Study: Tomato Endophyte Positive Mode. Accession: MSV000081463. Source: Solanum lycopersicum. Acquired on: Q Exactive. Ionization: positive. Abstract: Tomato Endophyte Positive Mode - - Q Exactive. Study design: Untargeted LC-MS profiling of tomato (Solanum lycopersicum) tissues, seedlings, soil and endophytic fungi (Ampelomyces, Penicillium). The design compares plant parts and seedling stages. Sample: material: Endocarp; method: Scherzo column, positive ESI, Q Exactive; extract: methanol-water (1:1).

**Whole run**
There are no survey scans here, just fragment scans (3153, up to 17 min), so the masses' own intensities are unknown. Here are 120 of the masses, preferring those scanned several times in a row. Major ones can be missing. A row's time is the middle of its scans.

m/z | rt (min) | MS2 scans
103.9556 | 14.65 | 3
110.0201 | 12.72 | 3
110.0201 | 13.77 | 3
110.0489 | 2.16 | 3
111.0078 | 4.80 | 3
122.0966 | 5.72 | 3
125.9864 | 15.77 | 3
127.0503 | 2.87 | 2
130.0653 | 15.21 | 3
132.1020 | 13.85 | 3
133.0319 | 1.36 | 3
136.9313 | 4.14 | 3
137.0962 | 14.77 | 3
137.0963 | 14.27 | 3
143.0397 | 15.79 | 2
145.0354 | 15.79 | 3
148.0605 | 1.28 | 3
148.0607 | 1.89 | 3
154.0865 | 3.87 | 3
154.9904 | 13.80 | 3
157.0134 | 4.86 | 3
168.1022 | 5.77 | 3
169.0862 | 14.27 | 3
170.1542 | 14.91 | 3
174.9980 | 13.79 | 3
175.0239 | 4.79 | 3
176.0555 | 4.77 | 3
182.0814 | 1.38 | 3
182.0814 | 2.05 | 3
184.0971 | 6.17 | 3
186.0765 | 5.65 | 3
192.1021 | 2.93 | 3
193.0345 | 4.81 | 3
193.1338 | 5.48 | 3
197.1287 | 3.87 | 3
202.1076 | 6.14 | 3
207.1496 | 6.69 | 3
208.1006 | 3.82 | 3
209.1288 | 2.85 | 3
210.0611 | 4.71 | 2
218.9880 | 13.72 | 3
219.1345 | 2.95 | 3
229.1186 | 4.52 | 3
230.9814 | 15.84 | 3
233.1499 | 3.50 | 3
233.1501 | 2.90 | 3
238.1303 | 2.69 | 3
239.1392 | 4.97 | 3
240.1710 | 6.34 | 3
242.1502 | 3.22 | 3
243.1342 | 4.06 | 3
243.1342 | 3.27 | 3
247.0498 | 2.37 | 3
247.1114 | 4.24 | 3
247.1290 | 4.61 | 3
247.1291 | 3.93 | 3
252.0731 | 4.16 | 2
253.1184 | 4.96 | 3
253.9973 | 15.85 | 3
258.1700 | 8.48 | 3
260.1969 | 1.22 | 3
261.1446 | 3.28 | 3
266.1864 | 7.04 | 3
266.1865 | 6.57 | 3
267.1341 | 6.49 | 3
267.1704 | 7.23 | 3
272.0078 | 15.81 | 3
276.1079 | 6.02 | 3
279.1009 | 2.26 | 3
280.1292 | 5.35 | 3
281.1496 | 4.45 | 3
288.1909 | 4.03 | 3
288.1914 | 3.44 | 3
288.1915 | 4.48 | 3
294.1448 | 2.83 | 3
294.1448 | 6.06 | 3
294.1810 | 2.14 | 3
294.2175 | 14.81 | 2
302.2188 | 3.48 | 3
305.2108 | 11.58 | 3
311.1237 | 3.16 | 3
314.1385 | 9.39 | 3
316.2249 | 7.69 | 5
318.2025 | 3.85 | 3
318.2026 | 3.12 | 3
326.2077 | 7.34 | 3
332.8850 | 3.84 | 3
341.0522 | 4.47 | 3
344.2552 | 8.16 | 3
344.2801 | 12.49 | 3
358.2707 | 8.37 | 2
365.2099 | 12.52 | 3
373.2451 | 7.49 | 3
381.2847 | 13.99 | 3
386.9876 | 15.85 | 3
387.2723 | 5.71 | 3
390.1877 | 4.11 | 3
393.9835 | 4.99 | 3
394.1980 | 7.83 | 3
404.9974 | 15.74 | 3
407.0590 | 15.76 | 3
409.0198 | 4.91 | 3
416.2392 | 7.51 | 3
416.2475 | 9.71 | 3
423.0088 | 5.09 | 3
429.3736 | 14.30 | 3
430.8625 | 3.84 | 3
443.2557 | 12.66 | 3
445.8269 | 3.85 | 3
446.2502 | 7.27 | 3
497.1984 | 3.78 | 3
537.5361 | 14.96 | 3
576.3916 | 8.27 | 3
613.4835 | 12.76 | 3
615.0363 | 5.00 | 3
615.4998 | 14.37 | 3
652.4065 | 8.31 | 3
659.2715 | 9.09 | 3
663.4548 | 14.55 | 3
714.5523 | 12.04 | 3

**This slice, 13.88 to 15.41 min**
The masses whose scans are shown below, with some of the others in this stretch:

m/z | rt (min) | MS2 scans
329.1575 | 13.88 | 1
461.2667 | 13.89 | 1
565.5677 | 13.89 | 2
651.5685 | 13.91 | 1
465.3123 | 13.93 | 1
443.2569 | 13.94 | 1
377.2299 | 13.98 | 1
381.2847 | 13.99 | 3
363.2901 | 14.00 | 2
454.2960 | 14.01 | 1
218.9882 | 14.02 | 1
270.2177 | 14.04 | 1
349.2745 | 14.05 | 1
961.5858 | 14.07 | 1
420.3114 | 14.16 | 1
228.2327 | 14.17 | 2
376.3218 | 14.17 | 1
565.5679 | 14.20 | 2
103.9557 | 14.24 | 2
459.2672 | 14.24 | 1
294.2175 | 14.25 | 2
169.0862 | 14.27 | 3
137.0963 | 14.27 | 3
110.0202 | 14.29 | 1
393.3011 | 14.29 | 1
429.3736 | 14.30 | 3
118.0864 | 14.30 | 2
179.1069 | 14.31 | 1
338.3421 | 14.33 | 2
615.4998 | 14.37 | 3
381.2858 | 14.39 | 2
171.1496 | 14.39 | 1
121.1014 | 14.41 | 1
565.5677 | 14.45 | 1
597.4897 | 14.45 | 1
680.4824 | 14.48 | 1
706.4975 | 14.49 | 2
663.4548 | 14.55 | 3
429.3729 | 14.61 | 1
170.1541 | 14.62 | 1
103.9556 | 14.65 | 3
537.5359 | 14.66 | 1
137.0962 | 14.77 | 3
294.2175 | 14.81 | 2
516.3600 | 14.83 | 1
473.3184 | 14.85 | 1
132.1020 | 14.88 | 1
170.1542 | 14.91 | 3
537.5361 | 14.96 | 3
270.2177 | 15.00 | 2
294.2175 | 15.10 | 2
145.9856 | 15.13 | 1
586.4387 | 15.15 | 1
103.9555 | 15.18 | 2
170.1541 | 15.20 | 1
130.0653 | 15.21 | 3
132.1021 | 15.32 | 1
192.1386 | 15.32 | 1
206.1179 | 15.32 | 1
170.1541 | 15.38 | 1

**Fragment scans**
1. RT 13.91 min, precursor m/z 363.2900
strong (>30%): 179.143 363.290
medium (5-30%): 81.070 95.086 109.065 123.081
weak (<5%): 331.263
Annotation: Composition C23H39O3+; not identified further. Confidence 0.96. Class: Fatty Acyls.
Assigned peaks:
81.070 C6H9+
95.086 C7H11+
109.065 C7H9O+
123.081 C8H11O+
179.143 C12H19O+
331.263 C22H35O2+ (CH4O lost)
363.290 C23H39O3+ precursor

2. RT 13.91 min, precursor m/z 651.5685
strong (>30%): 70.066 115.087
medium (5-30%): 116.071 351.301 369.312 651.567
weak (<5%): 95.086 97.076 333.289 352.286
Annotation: C39H75N2O5+; most likely C39H74N2O5 as [M+H]+. No structure assigned. Confidence 0.99. Class: Carboxylic acids and derivatives.
Ranked candidates for C39H74N2O5 [M+H]+:
CCCCCCCCC=CCCCCCCCC(=O)OC(CCCCCCCCCCCCC)CC(=O)NC(CCCN)C(=O)O (in silico), p=0.12
CCCCCCCCC=CCCCCCCCC(=O)OC(CCCCCCCC)CCCCCCC(=O)NC(CCCN)C(=O)O, p=0.08
CCCCCCC=CCCCCCCCC(=O)OC(CCCCCCCCC)CCCCCCCC(=O)NC(CCCN)C(=O)O, p=0.05
other, p=0.75
Assigned peaks:
70.066 C4H8N+
95.086 C7H11+
97.076 C5H9N2+
115.087 C5H11N2O+
116.071 C5H10NO2+
333.289 C21H37N2O+
351.301 C21H39N2O2+
352.286 C21H38NO3+
369.312 C21H41N2O3+
651.567 C39H75N2O5+ precursor

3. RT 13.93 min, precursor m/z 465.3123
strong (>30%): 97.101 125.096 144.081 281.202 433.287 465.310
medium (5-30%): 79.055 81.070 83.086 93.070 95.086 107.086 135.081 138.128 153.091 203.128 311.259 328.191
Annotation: Best ion formula, uncertain: C29H41N2O3+. Confidence 0.55.
Assigned peaks:
79.055 C6H7+
81.070 C6H9+
83.086 C6H11+
93.070 C7H9+
95.086 C7H11+
97.101 C7H13+
107.086 C8H11+
125.096 C8H13O+
135.081 C9H11O+
138.128 C9H16N+
144.081 C10H10N+
153.091 C9H13O2+
281.202 C19H25N2+
311.259 C19H35O3+
328.191 C20H26NO3+
433.287 C28H37N2O2+ (CH4O lost)
465.310 C29H41N2O3+ precursor

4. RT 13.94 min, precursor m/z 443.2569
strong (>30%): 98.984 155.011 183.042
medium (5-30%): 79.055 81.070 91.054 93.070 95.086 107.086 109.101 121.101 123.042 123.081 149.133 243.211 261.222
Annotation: Composition C23H40O6P+; not identified further. Another ion of the same compound would help confirm this. Confidence 0.93.
Assigned peaks:
79.055 C6H7+
81.070 C6H9+
91.054 C7H7+
93.070 C7H9+
95.086 C7H11+
98.984 H4O4P+
107.086 C8H11+
109.101 C8H13+
121.101 C9H13+
123.081 C8H11O+
149.133 C11H17+
155.011 C3H8O5P+
183.042 C5H12O5P+
243.211 C18H27+
261.222 C18H29O+

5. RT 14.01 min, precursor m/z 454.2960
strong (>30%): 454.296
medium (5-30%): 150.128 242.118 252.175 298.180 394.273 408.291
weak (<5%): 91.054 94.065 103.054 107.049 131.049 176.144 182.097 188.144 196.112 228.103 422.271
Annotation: C28H40NO4+; most likely C28H39NO4 as [M+H]+. No structure assigned. Confidence 0.83.
Assigned peaks:
91.054 C7H7+
94.065 C6H8N+
103.054 C8H7+
107.049 C7H7O+
131.049 C9H7O+
150.128 C10H16N+
176.144 C12H18N+
182.097 C13H12N+
188.144 C13H18N+
196.112 C14H14N+
228.103 C14H14NO2+
242.118 C15H16NO2+
252.175 C18H22N+
298.180 C19H24NO2+
394.273 C26H36NO2+ (C2H4O2 lost)
408.291 C27H38NO2+ (CH2O2 lost)
422.271 C27H36NO3+ (CH4O lost)
454.296 C28H40NO4+ precursor

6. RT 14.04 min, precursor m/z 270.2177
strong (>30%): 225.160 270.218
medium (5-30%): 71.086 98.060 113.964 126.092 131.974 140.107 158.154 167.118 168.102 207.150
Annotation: C14H28N3O2+; most likely C14H27N3O2 as [M+H]+. No structure assigned. Confidence 0.87.
Assigned peaks:
71.086 C5H11+
98.060 C5H8NO+
126.092 C7H12NO+
140.107 C8H14NO+
158.154 C9H20NO+
167.118 C9H15N2O+
168.102 C9H14NO2+
207.150 C12H19N2O+
225.160 C12H21N2O2+ (C2H7N lost)
270.218 C14H28N3O2+ precursor

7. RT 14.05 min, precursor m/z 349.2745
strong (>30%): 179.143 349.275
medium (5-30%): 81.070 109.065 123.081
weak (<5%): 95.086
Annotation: Composition C22H37O3+; not identified further. Confidence 1.00. Class: Fatty Acyls.
Assigned peaks:
81.070 C6H9+
95.086 C7H11+
109.065 C7H9O+
123.081 C8H11O+
179.143 C12H19O+
349.275 C22H37O3+ precursor

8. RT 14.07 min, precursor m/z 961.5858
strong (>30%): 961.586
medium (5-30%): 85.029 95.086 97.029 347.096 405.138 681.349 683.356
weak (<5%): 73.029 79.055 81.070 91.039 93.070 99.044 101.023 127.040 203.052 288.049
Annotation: Low-mass fragments fit 127.040 C6H7O3+, 101.023 C4H5O3+, 97.029 C5H5O2+, 95.086 C7H11+, 93.070 C7H9+, 91.039 C3H7O3+, 85.029 C4H5O2+, 81.070 C6H9+, 79.055 C6H7+, 73.029 C3H5O2+.

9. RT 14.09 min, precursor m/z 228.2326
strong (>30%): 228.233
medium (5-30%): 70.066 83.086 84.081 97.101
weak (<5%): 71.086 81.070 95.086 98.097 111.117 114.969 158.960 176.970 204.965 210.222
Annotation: C14H30NO+; most likely C14H29NO as [M+H]+. No structure assigned. Confidence 0.97.
Ranked candidates for C14H29NO [M+H]+:
N-tetradecylidenehydroxylamine, CCCCCCCCCCCCCC=NO, p=0.15
other, p=0.85
Assigned peaks:
70.066 C4H8N+
71.086 C5H11+
81.070 C6H9+
83.086 C6H11+
84.081 C5H10N+
95.086 C7H11+
97.101 C7H13+
98.097 C6H12N+
111.117 C8H15+
210.222 C14H28N+ (H2O lost)
228.233 C14H30NO+ precursor

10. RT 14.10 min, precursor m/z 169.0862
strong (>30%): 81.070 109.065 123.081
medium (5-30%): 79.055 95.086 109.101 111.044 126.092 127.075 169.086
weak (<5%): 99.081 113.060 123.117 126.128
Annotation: C9H13O3+; most likely C9H12O3 as [M+H]+. No structure assigned. Confidence 0.94.
Ranked candidates for C9H12O3 [M+H]+:
3-methyl-2-(3-oxobutyl)-2H-furan-5-one, CC(=O)CCC1OC(=O)C=C1C, p=0.40
3,5-dimethyl-5-(2-oxopropyl)furan-2-one, CC(=O)CC1(C)C=C(C)C(=O)O1, p=0.10
CC(=O)CCC1=C(C)COC1=O (in silico), p=0.05
other, p=0.45
Assigned peaks:
79.055 C6H7+ (C3H6O3 lost)
81.070 C6H9+ (C3H4O3 lost)
95.086 C7H11+ (C2H2O3 lost)
99.081 C6H11O+ (C3H2O2 lost)
109.065 C7H9O+ (C2H4O2 lost)
111.044 C6H7O2+ (C3H6O lost)
113.060 C6H9O2+ (C3H4O lost)
123.081 C8H11O+ (CH2O2 lost)
127.075 C7H11O2+ (C2H2O lost)
169.086 C9H13O3+ precursor

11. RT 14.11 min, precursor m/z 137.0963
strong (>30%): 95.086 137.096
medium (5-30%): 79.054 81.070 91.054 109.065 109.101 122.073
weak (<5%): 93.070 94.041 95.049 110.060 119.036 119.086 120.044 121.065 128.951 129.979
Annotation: Composition C9H13O+; not identified further. Confidence 1.00.
Ranked candidates for C9H12O [M+H]+:
4-Ethyl-2-methylphenol, CCc1ccc(O)c(C)c1, p=0.05
2-Ethyl-6-methylphenol, CCc1cccc(C)c1O, p=0.04
Cc1ccc(C(C)O)cc1, p=0.04
2-Ethyl-4-methylphenol, CCc1cc(C)ccc1O, p=0.03
other, p=0.84
Assigned peaks:
79.054 C6H7+ (C3H6O lost)
81.070 C6H9+ (C3H4O lost)
91.054 C7H7+ (C2H6O lost)
93.070 C7H9+ (C2H4O lost)
95.049 C6H7O+ (C3H6 lost)
95.086 C7H11+ (C2H2O lost)
109.065 C7H9O+ (C2H4 lost)
109.101 C8H13+ (CO lost)
119.086 C9H11+ (H2O lost)
121.065 C8H9O+ (CH4 lost)
122.073 C8H10O+•
137.096 C9H13O+ precursor

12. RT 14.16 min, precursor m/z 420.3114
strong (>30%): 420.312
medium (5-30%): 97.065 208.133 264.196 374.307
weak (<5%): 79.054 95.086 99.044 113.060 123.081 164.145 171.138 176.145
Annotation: Composition C25H42NO4+; not identified further. Confidence 0.99.
Assigned peaks:
79.054 C6H7+
95.086 C7H11+
97.065 C6H9O+
99.044 C5H7O2+
113.060 C6H9O2+
123.081 C8H11O+
171.138 C10H19O2+
208.133 C12H18NO2+
264.196 C16H26NO2+
374.307 C24H40NO2+ (CH2O2 lost)
420.312 C25H42NO4+ precursor

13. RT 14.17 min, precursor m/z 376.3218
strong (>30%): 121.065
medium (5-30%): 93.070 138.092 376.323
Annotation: Likely N-[2-(4-hydroxyphenyl)ethyl]hexadecanamide, CCCCCCCCCCCCCCCC(=O)NCCc1ccc(O)cc1 or a close isomer (C24H41NO2, [M+H]+). Confidence 0.85. Class: Phenols.
Ranked candidates for C24H41NO2 [M+H]+:
N-[2-(4-hydroxyphenyl)ethyl]hexadecanamide, CCCCCCCCCCCCCCCC(=O)NCCc1ccc(O)cc1, p=0.49
other, p=0.51
Assigned peaks:
93.070 C7H9+
121.065 C8H9O+
138.092 C8H12NO+
376.323 C24H42NO2+ precursor

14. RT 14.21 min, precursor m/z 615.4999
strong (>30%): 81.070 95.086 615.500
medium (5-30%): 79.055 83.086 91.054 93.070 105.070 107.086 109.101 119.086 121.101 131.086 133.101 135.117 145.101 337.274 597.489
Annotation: Composition C39H67O5+; not identified further. Confidence 0.99. Class: Glycerolipids.
Assigned peaks:
79.055 C6H7+
81.070 C6H9+
83.086 C6H11+
91.054 C7H7+
93.070 C7H9+
95.086 C7H11+
105.070 C8H9+
107.086 C8H11+
109.101 C8H13+
119.086 C9H11+
121.101 C9H13+
131.086 C10H11+
133.101 C10H13+
135.117 C10H15+
145.101 C11H13+
337.274 C21H37O3+
597.489 C39H65O4+ (H2O lost)
615.500 C39H67O5+ precursor

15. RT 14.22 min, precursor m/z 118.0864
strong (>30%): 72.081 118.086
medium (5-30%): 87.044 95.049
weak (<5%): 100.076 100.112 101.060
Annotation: Composition C5H12NO2+; not identified further. Confidence 1.00. Class: Carboxylic acids and derivatives.
Assigned peaks:
72.081 C4H10N+ (CH2O2 lost)
87.044 C4H7O2+ (CH5N lost)
100.076 C5H10NO+ (H2O lost)
101.060 C5H9O2+ (NH3 lost)
118.086 C5H12NO2+ precursor

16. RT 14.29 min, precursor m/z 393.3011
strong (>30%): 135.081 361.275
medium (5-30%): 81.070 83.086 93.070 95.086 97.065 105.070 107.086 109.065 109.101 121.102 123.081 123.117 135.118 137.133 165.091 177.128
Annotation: Composition C24H41O4+; not identified further. Confidence 0.99.
Assigned peaks:
81.070 C6H9+
83.086 C6H11+
93.070 C7H9+
95.086 C7H11+
97.065 C6H9O+
105.070 C8H9+
107.086 C8H11+
109.065 C7H9O+
109.101 C8H13+
121.102 C9H13+
123.081 C8H11O+
123.117 C9H15+
135.081 C9H11O+
135.118 C10H15+
137.133 C10H17+
165.091 C10H13O2+
177.128 C12H17O+
361.275 C23H37O3+ (CH4O lost)

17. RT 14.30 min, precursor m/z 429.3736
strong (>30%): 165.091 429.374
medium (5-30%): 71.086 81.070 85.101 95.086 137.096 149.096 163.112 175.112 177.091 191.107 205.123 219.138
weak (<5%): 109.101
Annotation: Composition C29H49O2+; not identified further. Confidence 0.96. Class: Prenol lipids.
Assigned peaks:
71.086 C5H11+
81.070 C6H9+
85.101 C6H13+
95.086 C7H11+
109.101 C8H13+
137.096 C9H13O+
149.096 C10H13O+
163.112 C11H15O+
165.091 C10H13O2+
175.112 C12H15O+
177.091 C11H13O2+
191.107 C12H15O2+
205.123 C13H17O2+
219.138 C14H19O2+
429.374 C29H49O2+ precursor

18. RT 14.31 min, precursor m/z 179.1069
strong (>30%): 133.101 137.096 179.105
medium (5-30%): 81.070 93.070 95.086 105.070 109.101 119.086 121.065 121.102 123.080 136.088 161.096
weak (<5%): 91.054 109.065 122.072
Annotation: Level 3: C11H14O2 | [M+H]+ | C=CCc1cc(OC)c(O)cc1C or isomer.
Assigned peaks:
81.070 C6H9+ (C5H6O2 lost)
91.054 C7H7+ (C4H8O2 lost)
93.070 C7H9+ (C4H6O2 lost)
105.070 C8H9+ (C3H6O2 lost)
109.101 C8H13+ (C3H2O2 lost)
119.086 C9H11+ (C2H4O2 lost)
121.065 C8H9O+ (C3H6O lost)
121.102 C9H13+ (C2H2O2 lost)
123.080 C8H11O+ (C3H4O lost)
133.101 C10H13+ (CH2O2 lost)
137.096 C9H13O+ (C2H2O lost)
161.096 C11H13O+ (H2O lost)
179.105 C11H15O2+ precursor

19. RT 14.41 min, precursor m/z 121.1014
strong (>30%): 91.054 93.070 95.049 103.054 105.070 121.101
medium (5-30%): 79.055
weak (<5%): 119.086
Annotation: Composition C9H13+; not identified further. Possibly formed in the source. Confidence 1.00.
Assigned peaks:
79.055 C6H7+ (C3H6 lost)
91.054 C7H7+ (C2H6 lost)
93.070 C7H9+ (C2H4 lost)
105.070 C8H9+ (CH4 lost)
121.101 C9H13+ precursor

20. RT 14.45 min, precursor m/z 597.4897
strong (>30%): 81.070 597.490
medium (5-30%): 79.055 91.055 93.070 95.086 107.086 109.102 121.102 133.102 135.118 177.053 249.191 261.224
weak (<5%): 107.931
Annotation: Best ion formula, uncertain: C39H65O4+.
Assigned peaks:
79.055 C6H7+
81.070 C6H9+
91.055 C7H7+
93.070 C7H9+
95.086 C7H11+
107.086 C8H11+
109.102 C8H13+
121.102 C9H13+
133.102 C10H13+
135.118 C10H15+
597.490 C39H65O4+ precursor

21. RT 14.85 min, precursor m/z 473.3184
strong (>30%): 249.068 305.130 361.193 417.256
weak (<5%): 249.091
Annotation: C29H46O3P+; most likely C29H45O3P as [M+H]+. No structure assigned. Confidence 0.91. Class: Benzene and substituted derivatives.
Ranked candidates for C29H45O3P [M+H]+:
CC(C)(C)c1ccc(OP(C)(=O)Oc2ccc(C(C)(C)C)cc2C(C)(C)C)c(C(C)(C)C)c1, p=0.25
bis(2,4-ditert-butylphenyl) methyl phosphite, COP(Oc1ccc(C(C)(C)C)cc1C(C)(C)C)Oc1ccc(C(C)(C)C)cc1C(C)(C)C, p=0.14
Cc1cc(C(C)(C)C)c(OP(O)Oc2ccc(C(C)(C)C)cc2C(C)(C)C)c(C(C)(C)C)c1, p=0.11
other, p=0.50
Assigned peaks:
249.068 C13H14O3P+
305.130 C17H22O3P+
361.193 C21H30O3P+
417.256 C25H38O3P+ (C4H8 lost)

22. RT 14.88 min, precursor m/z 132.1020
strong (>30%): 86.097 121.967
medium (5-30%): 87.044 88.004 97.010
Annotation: Tentatively Leucine, CC(C)CC(N)C(=O)O or a related isomer (C6H13NO2, [M+H]+). Confidence 0.68.
Assigned peaks:
86.097 C5H12N+ (CH2O2 lost)
87.044 C4H7O2+ (C2H7N lost)

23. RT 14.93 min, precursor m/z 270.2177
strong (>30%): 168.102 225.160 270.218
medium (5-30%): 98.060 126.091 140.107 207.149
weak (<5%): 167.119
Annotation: C14H28N3O2+; most likely C14H27N3O2 as [M+H]+. No structure assigned. Confidence 0.90.
Assigned peaks:
98.060 C5H8NO+
126.091 C7H12NO+
140.107 C8H14NO+
167.119 C9H15N2O+
168.102 C9H14NO2+
207.149 C12H19N2O+
225.160 C12H21N2O2+ (C2H7N lost)
270.218 C14H28N3O2+ precursor

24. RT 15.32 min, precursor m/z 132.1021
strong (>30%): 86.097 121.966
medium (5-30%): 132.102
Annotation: C6H14NO2+; most likely C6H13NO2 as [M+H]+. No structure assigned. Confidence 0.92. Class: Carboxylic acids and derivatives.
Ranked candidates for C6H13NO2 [M+H]+:
Isoleucine, CCC(C)C(N)C(=O)O, p=0.11
butylaminomethyl formate, CCCCNCOC=O, p=0.04
Leucine, CC(C)CC(N)C(=O)O, p=0.03
other, p=0.82
Assigned peaks:
86.097 C5H12N+ (CH2O2 lost)
132.102 C6H14NO2+ precursor

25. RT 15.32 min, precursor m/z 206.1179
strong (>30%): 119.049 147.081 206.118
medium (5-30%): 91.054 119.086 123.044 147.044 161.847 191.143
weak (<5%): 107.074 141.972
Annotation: Composition C12H16NO2+; not identified further. Confidence 1.00.
Assigned peaks:
91.054 C7H7+
107.074 C7H9N+•
119.049 C8H7O+ (C4H9NO lost)
119.086 C9H11+ (C3H5NO2 lost)
123.044 C7H7O2+ (C5H9N lost)
147.044 C9H7O2+ (C3H9N lost)
147.081 C10H11O+ (C2H5NO lost)
206.118 C12H16NO2+ precursor

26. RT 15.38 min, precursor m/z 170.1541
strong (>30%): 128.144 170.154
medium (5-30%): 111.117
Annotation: C10H20NO+; most likely C10H19NO as [M+H]+. No structure assigned. Confidence 0.93.
Assigned peaks:
111.117 C8H15+ (C2H5NO lost)
128.144 C8H18N+ (C2H2O lost)
170.154 C10H20NO+ precursor

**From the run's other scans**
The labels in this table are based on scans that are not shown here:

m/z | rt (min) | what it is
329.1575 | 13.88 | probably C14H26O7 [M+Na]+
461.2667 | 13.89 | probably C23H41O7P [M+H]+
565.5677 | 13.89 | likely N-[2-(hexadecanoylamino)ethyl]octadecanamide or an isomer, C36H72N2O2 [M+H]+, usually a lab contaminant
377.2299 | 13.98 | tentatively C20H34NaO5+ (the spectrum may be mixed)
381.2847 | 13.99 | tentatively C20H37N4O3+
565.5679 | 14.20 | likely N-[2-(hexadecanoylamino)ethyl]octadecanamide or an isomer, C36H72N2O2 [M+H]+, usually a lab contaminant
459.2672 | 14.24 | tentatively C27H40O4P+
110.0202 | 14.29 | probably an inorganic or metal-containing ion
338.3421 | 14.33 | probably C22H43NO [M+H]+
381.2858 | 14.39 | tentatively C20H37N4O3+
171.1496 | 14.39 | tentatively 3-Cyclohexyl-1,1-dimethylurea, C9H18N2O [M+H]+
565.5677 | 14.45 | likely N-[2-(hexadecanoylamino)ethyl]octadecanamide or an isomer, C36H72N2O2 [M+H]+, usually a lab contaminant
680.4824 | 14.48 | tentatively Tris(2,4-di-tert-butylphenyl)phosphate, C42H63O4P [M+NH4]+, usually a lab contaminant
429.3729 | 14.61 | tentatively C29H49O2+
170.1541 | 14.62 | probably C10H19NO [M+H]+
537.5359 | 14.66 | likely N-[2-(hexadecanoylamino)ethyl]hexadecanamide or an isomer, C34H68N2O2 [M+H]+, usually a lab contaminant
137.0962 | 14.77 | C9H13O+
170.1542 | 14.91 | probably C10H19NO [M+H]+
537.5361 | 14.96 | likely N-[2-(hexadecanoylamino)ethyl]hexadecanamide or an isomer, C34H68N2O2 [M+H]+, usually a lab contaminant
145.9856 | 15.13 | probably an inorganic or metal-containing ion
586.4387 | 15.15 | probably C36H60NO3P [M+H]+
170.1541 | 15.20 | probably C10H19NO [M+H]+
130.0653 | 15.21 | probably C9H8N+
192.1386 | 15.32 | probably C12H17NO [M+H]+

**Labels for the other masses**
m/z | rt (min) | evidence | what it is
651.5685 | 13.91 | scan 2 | probably C39H74N2O5 [M+H]+
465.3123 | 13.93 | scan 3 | tentatively C29H41N2O3+
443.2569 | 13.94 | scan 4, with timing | probably [M+H-H2O]+ of the molecule that gives 461.2667 (C23H41O7P)
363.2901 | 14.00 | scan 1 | C23H39O3+
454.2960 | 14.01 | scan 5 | probably C28H39NO4 [M+H]+
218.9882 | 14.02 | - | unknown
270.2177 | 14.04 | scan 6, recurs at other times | probably C14H27N3O2 [M+H]+ (perhaps background, or a peak's tail)
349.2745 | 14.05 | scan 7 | C22H37O3+
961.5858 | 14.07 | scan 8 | unknown
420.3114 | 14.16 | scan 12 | C25H42NO4+
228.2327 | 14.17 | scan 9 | probably C14H29NO [M+H]+
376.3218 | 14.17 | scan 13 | likely N-[2-(4-hydroxyphenyl)ethyl]hexadecanamide or an isomer, C24H41NO2 [M+H]+
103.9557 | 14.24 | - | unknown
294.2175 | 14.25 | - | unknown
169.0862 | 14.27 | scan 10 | probably C9H12O3 [M+H]+
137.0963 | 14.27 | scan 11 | C9H13O+
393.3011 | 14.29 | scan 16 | C24H41O4+
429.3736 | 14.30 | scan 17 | C29H49O2+
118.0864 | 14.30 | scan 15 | C5H12NO2+
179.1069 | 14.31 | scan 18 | tentatively C=CCc1cc(OC)c(O)cc1C or an isomer, C11H14O2 [M+H]+
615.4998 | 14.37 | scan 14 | C39H67O5+
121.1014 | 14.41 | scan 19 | C9H13+
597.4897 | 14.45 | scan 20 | tentatively C39H65O4+
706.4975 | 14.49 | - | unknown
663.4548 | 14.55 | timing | probably [M+H]+ of the molecule that gives 680.4824 (tentatively Tris(2,4-di-tert-butylphenyl)phosphate), usually a lab contaminant
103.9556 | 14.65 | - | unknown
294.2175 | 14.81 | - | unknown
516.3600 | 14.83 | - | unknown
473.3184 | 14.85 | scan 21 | probably C29H45O3P [M+H]+
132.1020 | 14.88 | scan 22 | tentatively Leucine or an isomer, C6H13NO2 [M+H]+
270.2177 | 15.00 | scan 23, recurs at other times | probably C14H27N3O2 [M+H]+ (perhaps background, or a peak's tail)
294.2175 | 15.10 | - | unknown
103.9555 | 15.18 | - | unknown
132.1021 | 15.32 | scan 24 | probably C6H13NO2 [M+H]+
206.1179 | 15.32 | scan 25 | C12H16NO2+
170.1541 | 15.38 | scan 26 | probably C10H19NO [M+H]+

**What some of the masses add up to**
- At 13.89 min, 2 masses probably come from one molecule, C23H41O7P: 461.2667 [M+H]+ and 443.2569 [M+H-H2O]+.
- At 14.48 min, 2 masses probably come from one molecule, tentatively Tris(2,4-di-tert-butylphenyl)phosphate (C42H63O4P), usually a lab contaminant: 680.4824 [M+NH4]+ and 663.4548 [M+H]+.